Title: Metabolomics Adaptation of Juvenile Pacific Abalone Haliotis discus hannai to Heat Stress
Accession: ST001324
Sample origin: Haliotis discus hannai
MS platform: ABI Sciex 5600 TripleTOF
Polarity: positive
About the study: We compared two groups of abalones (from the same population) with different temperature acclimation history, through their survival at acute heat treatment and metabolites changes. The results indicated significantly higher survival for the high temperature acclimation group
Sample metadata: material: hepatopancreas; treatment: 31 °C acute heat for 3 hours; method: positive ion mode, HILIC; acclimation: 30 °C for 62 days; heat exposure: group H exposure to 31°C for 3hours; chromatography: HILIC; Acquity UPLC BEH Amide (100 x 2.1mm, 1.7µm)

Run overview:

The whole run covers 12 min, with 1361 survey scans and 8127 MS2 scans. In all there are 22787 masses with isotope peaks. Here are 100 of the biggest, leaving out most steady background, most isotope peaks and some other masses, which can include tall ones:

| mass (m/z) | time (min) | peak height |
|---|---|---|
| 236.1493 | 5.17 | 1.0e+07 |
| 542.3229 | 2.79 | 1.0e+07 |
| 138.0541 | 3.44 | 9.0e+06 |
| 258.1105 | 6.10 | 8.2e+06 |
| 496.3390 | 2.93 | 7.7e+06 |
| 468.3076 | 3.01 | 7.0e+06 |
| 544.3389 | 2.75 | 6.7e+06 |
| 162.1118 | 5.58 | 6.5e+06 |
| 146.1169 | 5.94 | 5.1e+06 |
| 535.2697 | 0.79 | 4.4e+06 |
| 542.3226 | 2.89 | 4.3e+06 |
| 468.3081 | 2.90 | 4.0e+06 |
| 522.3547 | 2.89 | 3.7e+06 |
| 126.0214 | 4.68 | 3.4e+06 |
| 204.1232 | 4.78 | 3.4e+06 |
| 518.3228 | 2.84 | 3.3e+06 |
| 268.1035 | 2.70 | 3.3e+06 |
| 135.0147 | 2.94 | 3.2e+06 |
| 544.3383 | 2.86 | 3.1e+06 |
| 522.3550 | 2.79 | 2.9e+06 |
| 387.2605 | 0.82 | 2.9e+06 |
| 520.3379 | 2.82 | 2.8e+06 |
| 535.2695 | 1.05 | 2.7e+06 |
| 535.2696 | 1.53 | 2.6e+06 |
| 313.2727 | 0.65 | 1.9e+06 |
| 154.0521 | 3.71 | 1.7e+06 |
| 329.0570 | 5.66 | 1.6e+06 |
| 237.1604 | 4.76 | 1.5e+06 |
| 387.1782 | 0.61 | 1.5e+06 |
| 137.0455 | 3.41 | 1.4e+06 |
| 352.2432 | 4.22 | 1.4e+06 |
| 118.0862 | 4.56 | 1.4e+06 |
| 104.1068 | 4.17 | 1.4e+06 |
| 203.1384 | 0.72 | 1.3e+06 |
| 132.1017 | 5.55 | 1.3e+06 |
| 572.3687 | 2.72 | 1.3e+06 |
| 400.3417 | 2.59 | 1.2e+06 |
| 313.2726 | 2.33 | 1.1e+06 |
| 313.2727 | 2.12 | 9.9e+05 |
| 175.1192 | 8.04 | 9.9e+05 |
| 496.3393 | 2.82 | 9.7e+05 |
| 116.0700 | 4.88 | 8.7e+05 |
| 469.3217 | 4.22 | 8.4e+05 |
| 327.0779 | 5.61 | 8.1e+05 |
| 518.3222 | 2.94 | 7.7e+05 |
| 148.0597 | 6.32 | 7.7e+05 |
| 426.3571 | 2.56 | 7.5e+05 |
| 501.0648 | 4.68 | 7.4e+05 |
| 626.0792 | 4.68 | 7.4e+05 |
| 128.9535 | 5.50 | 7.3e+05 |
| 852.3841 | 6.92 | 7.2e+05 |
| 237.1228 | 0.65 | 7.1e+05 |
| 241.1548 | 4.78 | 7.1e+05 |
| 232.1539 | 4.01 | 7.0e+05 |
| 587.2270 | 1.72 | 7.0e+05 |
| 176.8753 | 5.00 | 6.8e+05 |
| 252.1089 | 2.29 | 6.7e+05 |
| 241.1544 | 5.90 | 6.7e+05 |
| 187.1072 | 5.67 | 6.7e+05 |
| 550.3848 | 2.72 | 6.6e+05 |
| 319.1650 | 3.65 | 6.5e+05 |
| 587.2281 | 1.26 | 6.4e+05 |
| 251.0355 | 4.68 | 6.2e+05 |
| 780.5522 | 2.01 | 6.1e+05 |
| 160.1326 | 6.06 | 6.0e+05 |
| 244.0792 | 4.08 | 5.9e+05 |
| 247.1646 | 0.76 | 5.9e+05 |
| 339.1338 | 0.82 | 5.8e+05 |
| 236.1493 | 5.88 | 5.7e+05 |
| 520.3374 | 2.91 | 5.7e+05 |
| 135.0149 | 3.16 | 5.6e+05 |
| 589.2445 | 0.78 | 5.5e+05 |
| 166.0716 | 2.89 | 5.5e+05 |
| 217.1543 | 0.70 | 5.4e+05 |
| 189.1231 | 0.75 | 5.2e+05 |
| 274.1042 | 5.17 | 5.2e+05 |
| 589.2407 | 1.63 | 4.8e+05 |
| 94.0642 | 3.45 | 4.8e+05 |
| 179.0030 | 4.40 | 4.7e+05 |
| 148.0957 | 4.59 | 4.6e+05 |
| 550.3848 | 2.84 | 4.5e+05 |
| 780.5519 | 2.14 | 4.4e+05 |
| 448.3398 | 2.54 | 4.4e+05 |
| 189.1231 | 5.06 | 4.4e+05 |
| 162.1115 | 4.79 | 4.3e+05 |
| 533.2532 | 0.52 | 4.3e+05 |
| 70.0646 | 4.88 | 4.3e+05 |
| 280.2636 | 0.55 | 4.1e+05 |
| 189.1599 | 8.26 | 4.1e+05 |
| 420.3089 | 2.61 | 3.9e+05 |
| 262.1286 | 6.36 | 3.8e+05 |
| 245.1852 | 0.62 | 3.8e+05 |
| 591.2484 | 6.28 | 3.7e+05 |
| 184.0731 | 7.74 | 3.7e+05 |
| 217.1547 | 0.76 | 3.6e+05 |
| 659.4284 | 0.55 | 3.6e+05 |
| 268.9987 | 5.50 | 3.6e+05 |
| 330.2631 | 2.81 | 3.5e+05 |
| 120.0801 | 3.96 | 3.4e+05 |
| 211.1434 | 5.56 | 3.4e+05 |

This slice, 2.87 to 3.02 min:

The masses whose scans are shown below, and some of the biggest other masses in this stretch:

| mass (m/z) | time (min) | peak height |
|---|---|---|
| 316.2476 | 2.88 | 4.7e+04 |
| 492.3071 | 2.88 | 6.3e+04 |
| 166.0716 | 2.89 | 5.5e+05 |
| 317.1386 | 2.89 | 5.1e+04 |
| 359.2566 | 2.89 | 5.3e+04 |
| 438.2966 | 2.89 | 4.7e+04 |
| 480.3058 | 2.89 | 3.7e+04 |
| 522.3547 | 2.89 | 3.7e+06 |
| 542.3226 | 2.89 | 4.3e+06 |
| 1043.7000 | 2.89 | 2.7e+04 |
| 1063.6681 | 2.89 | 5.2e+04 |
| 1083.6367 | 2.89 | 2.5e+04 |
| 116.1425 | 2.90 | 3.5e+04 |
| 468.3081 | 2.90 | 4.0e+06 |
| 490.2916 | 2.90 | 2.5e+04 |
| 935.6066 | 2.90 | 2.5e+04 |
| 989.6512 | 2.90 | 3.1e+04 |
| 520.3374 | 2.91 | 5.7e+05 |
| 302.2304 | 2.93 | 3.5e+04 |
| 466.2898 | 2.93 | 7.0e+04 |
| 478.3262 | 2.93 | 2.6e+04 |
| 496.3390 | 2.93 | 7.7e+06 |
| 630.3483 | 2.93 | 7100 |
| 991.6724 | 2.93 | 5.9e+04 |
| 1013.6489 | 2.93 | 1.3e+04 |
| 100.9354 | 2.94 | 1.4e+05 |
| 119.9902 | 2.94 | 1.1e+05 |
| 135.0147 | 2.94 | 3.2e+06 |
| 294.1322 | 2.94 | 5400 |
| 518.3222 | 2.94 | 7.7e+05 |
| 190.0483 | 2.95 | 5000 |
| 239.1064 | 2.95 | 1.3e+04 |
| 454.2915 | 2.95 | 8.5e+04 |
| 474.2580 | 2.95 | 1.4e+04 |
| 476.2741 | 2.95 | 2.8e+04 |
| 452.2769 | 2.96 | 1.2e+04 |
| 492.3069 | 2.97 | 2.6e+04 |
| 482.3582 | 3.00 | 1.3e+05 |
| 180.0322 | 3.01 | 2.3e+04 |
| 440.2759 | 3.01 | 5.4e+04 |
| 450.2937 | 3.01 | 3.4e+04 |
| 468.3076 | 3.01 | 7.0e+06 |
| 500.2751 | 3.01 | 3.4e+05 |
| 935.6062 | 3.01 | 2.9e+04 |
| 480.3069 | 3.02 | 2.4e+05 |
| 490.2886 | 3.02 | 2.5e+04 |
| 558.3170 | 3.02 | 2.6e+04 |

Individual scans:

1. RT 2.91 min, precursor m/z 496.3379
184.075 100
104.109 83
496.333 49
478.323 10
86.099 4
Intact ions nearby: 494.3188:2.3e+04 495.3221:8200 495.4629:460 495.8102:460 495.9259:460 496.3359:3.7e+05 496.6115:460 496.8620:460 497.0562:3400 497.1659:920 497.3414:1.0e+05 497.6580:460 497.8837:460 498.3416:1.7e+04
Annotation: Lipid: LPC 16:0 (C24H50NO7P, [M+H]+).

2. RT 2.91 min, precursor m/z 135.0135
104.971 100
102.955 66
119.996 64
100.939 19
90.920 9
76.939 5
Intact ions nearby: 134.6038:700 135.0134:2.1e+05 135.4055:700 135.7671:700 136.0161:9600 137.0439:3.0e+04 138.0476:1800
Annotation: Reads as inorganic or metal-containing ion. (p = 0.80)

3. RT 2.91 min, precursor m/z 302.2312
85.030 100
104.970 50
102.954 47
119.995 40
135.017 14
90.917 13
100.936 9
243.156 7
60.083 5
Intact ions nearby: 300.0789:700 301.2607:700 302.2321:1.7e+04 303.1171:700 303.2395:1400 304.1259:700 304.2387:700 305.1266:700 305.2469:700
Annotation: Ion formula probably C16H32NO4+. Some main peaks are unassigned, so the spectrum may be mixed.

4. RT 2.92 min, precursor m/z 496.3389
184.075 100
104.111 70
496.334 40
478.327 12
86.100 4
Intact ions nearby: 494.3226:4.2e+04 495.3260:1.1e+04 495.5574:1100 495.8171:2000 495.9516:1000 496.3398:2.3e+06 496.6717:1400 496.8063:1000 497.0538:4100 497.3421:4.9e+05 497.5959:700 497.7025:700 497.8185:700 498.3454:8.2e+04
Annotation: Ion formula C24H51NO7P+; adduct and structure open. (p = 0.98) Likely class: Glycerophospholipids. This scan alone may not settle the call.

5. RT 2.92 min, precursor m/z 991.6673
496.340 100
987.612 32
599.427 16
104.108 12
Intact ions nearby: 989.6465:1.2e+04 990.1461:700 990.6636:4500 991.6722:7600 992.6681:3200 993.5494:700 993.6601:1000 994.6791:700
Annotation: Appears at about the same time as scan 1, and the two masses fit one molecule, C24H50NO7P, as [M+H]+ there and [2M+H]+ here. Likely the lipid LPC 16:0 (C24H50NO7P, [2M+H]+). Another ion of the same compound would help confirm this. (p = 0.72)

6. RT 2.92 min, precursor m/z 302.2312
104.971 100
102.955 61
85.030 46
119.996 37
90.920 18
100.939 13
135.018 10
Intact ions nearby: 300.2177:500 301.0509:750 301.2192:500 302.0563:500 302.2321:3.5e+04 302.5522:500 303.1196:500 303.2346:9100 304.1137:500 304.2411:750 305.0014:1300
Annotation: Ion formula probably C16H32NO4+. Some main peaks are unassigned, so the spectrum may be mixed.

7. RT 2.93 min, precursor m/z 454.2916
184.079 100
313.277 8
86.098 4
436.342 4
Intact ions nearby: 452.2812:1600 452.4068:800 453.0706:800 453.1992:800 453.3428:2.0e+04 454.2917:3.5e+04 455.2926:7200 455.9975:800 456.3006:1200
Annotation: Ion formula C21H45NO7P+; adduct and structure open. (p = 1.00) Likely class: Glycerophospholipids.

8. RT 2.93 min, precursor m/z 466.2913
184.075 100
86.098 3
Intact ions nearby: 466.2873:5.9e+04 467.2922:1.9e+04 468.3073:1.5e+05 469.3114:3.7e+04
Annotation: C22H45NO7P+; most likely C22H44NO7P as [M+H]+. No structure assigned. (p = 0.88) Likely class: Glycerophospholipids.

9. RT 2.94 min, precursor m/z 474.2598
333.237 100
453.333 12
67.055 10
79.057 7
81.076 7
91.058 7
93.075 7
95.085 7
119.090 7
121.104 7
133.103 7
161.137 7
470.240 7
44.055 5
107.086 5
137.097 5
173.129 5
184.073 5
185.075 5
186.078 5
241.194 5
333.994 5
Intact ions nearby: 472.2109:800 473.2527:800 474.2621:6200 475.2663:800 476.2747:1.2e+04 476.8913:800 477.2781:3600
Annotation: Ion formula probably C23H41NO7P+. (p = 0.79) Likely class: Glycerophospholipids. This scan alone may not settle the call.

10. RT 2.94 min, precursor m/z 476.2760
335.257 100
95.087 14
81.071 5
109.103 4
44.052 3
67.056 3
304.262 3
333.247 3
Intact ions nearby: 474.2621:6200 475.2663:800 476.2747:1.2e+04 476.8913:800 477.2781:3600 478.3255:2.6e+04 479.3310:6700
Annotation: Tentatively the lipid LPC 13:0 or its isomer PC O-13:0 (C21H44NO7P, [M+Na]+). Another ion of the same compound would help confirm this. (p = 0.51)

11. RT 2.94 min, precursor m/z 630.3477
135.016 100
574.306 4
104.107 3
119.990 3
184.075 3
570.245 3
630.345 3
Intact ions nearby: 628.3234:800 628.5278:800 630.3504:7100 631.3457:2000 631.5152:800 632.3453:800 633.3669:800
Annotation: Formula candidates: C28H58NO10P2+ 0.25.

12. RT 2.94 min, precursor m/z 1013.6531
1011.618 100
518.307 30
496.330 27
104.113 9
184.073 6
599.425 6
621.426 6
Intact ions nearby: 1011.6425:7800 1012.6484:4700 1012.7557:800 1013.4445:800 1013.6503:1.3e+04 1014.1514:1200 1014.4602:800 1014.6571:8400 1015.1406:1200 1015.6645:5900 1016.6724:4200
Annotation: Appears at about the same time as scan 1, and the two masses fit one molecule, C24H50NO7P, as [M+H]+ there and [2M+Na]+ here. So this ion is probably C48H100N2NaO14P2+.

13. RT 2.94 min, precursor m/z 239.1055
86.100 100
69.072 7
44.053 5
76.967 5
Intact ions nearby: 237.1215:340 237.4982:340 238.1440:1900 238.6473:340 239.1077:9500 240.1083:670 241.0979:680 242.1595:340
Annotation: Ion formula C8H19N2O4S+; adduct and structure open. This scan alone may not settle the call. Some main peaks are unassigned, so the spectrum may be mixed.

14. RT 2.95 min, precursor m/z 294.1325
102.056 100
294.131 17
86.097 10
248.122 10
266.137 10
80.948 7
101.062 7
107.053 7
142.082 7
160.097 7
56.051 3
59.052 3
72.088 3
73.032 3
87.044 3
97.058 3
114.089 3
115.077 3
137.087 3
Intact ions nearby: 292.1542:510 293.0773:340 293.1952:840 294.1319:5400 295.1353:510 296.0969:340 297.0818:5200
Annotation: Small ions: 102.056 C4H8NO2+, 101.062 C5H9O2+, 86.097 C5H12N+.

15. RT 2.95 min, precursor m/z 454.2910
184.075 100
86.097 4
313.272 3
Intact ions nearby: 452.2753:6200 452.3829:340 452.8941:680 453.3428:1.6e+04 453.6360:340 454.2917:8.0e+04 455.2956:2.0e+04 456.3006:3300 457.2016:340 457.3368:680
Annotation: Elutes with scan 10, and the two masses fit one molecule, C21H44NO7P, as [M+Na]+ there and [M+H]+ here. Tentatively the lipid LPC 13:0 or its isomer PC O-13:0 (C21H44NO7P, [M+H]+). (p = 0.55)

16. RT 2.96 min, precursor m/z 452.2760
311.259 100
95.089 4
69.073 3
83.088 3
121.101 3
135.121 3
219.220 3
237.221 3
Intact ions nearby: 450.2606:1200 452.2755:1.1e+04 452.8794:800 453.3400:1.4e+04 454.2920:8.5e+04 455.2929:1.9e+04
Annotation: LPE 16:1, C21H42NO7P, [M+H]+; lysophosphatidylethanolamine by its class-specific fragments. The chain is known only by its carbons and double bonds.

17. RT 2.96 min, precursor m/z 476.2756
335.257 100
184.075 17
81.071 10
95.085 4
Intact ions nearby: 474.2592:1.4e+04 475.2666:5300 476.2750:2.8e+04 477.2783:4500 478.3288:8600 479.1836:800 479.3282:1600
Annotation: Ion formula C21H44NNaO7P+; adduct and structure open. (p = 0.98) Likely class: Glycerophospholipids. Another ion of the same compound would help confirm this.

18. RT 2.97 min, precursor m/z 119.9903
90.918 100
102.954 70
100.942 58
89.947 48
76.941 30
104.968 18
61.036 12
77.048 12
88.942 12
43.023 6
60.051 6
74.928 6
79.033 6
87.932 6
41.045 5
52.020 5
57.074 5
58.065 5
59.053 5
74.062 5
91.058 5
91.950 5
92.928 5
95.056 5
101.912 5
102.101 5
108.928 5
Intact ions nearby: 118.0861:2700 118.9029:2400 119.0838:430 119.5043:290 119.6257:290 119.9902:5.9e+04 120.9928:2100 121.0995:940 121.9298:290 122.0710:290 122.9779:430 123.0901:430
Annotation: Unknown.

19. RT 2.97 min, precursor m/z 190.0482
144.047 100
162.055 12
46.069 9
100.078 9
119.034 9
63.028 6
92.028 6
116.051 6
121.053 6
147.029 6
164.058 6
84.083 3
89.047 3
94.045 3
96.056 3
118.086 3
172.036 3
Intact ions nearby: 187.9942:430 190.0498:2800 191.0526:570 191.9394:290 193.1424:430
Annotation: Precursor loses CO to 162.055. C10H8NO3+; most likely C10H7NO3 as [M+H]+. No structure assigned. (p = 0.71).
Possible structures for C10H7NO3 [M+H]+ (probability):
  Kynurenic acid, O=C(O)c1cc(=O)c2ccccc2[nH]1 (0.16)
  3-Indoleglyoxylic acid, O=C(O)C(=O)c1c[nH]c2ccccc12 (0.03)
  none of these (0.81)

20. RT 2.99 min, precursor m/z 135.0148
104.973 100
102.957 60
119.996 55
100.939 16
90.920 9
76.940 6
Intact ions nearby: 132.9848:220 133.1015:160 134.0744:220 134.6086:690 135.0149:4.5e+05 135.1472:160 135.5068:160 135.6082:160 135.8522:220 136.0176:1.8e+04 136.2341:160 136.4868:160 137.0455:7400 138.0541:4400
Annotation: Reads as inorganic or metal-containing ion. (p = 0.80)

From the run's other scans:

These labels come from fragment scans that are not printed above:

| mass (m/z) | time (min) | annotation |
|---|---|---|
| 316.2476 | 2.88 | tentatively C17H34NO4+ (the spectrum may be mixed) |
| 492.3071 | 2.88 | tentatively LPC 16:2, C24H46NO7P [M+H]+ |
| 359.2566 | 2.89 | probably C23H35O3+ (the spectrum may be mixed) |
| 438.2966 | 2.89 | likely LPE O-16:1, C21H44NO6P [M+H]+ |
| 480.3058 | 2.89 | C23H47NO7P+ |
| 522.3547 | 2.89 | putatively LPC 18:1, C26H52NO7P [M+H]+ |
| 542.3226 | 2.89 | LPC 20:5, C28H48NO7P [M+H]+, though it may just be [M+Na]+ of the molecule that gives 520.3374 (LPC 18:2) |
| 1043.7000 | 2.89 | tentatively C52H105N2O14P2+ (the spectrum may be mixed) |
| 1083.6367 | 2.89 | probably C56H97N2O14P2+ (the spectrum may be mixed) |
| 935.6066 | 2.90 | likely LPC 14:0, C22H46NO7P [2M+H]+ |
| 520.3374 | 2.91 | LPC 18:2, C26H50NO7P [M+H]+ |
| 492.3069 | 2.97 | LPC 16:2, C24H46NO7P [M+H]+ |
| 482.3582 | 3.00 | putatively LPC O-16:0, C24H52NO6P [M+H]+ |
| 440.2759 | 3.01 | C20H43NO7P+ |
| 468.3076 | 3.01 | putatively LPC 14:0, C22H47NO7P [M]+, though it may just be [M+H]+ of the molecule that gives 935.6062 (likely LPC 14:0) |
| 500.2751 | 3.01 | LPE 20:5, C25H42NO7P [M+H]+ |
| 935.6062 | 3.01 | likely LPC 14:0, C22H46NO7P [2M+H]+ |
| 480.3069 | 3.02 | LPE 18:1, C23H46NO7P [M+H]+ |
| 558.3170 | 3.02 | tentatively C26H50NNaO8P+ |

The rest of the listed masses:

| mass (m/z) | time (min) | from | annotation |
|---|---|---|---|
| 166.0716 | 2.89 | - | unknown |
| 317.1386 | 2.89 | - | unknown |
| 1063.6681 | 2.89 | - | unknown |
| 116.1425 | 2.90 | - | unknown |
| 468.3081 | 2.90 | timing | probably [M+H]+ of the molecule that gives 935.6066 (likely LPC 14:0) |
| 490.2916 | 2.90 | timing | probably [M+Na]+ of the molecule that gives 935.6066 (likely LPC 14:0) |
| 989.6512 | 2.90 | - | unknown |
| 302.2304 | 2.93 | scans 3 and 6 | tentatively C16H32NO4+ (the spectrum may be mixed) |
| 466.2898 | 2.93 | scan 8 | probably C22H44NO7P [M+H]+ |
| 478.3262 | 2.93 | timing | probably [M+H-H2O]+ of the molecule that gives 496.3390 (LPC 16:0) |
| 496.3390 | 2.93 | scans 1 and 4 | LPC 16:0, C24H50NO7P [M+H]+ |
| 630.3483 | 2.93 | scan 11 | unknown |
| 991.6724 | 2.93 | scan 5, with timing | probably [2M+H]+ of the molecule that gives 496.3390 (LPC 16:0) |
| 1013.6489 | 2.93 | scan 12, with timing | probably [2M+Na]+ of the molecule that gives 496.3390 (LPC 16:0) |
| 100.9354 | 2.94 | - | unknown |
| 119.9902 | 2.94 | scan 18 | unknown |
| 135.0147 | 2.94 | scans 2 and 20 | probably an inorganic or metal-containing ion |
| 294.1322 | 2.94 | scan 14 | unknown |
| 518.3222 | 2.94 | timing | probably [M+Na]+ of the molecule that gives 496.3390 (LPC 16:0) |
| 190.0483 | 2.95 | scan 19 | probably C10H7NO3 [M+H]+ |
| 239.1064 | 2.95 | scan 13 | probably C8H19N2O4S+ (the spectrum may be mixed) |
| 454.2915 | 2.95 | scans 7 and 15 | tentatively LPC 13:0 or its isomer PC O-13:0, C21H44NO7P [M+H]+ |
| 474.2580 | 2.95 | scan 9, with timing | tentatively C23H41NO7P+, though it may just be [M+Na]+ of the molecule that gives 452.2769 (LPE 16:1) |
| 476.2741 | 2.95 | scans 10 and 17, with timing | probably [M+Na]+ of the molecule that gives 454.2915 (tentatively LPC 13:0 or its isomer PC O-13:0) |
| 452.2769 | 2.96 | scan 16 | LPE 16:1, C21H42NO7P [M+H]+ |
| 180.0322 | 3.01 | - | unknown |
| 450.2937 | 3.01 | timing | probably [M+H-H2O]+ of the molecule that gives 935.6062 (likely LPC 14:0) |
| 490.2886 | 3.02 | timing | probably [M+Na]+ of the molecule that gives 935.6062 (likely LPC 14:0) |

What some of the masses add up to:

- At 2.90 min, 3 masses probably come from one molecule, likely LPC 14:0 (C22H46NO7P): 935.6066 [2M+H]+, 468.3081 [M+H]+ and 490.2916 [M+Na]+.
- At 2.93 min, 5 masses probably come from one molecule, LPC 16:0 (C24H50NO7P): 496.3390 [M+H]+, 518.3222 [M+Na]+, 478.3262 [M+H-H2O]+, 991.6724 [2M+H]+ and 1013.6489 [2M+Na]+.
- At 2.95 min, 2 masses probably come from one molecule, tentatively LPC 13:0 or its isomer PC O-13:0 (C21H44NO7P): 454.2915 [M+H]+ and 476.2741 [M+Na]+.
- At 3.01 min, 3 masses probably come from one molecule, likely LPC 14:0 (C22H46NO7P): 935.6062 [2M+H]+, 490.2886 [M+Na]+ and 450.2937 [M+H-H2O]+.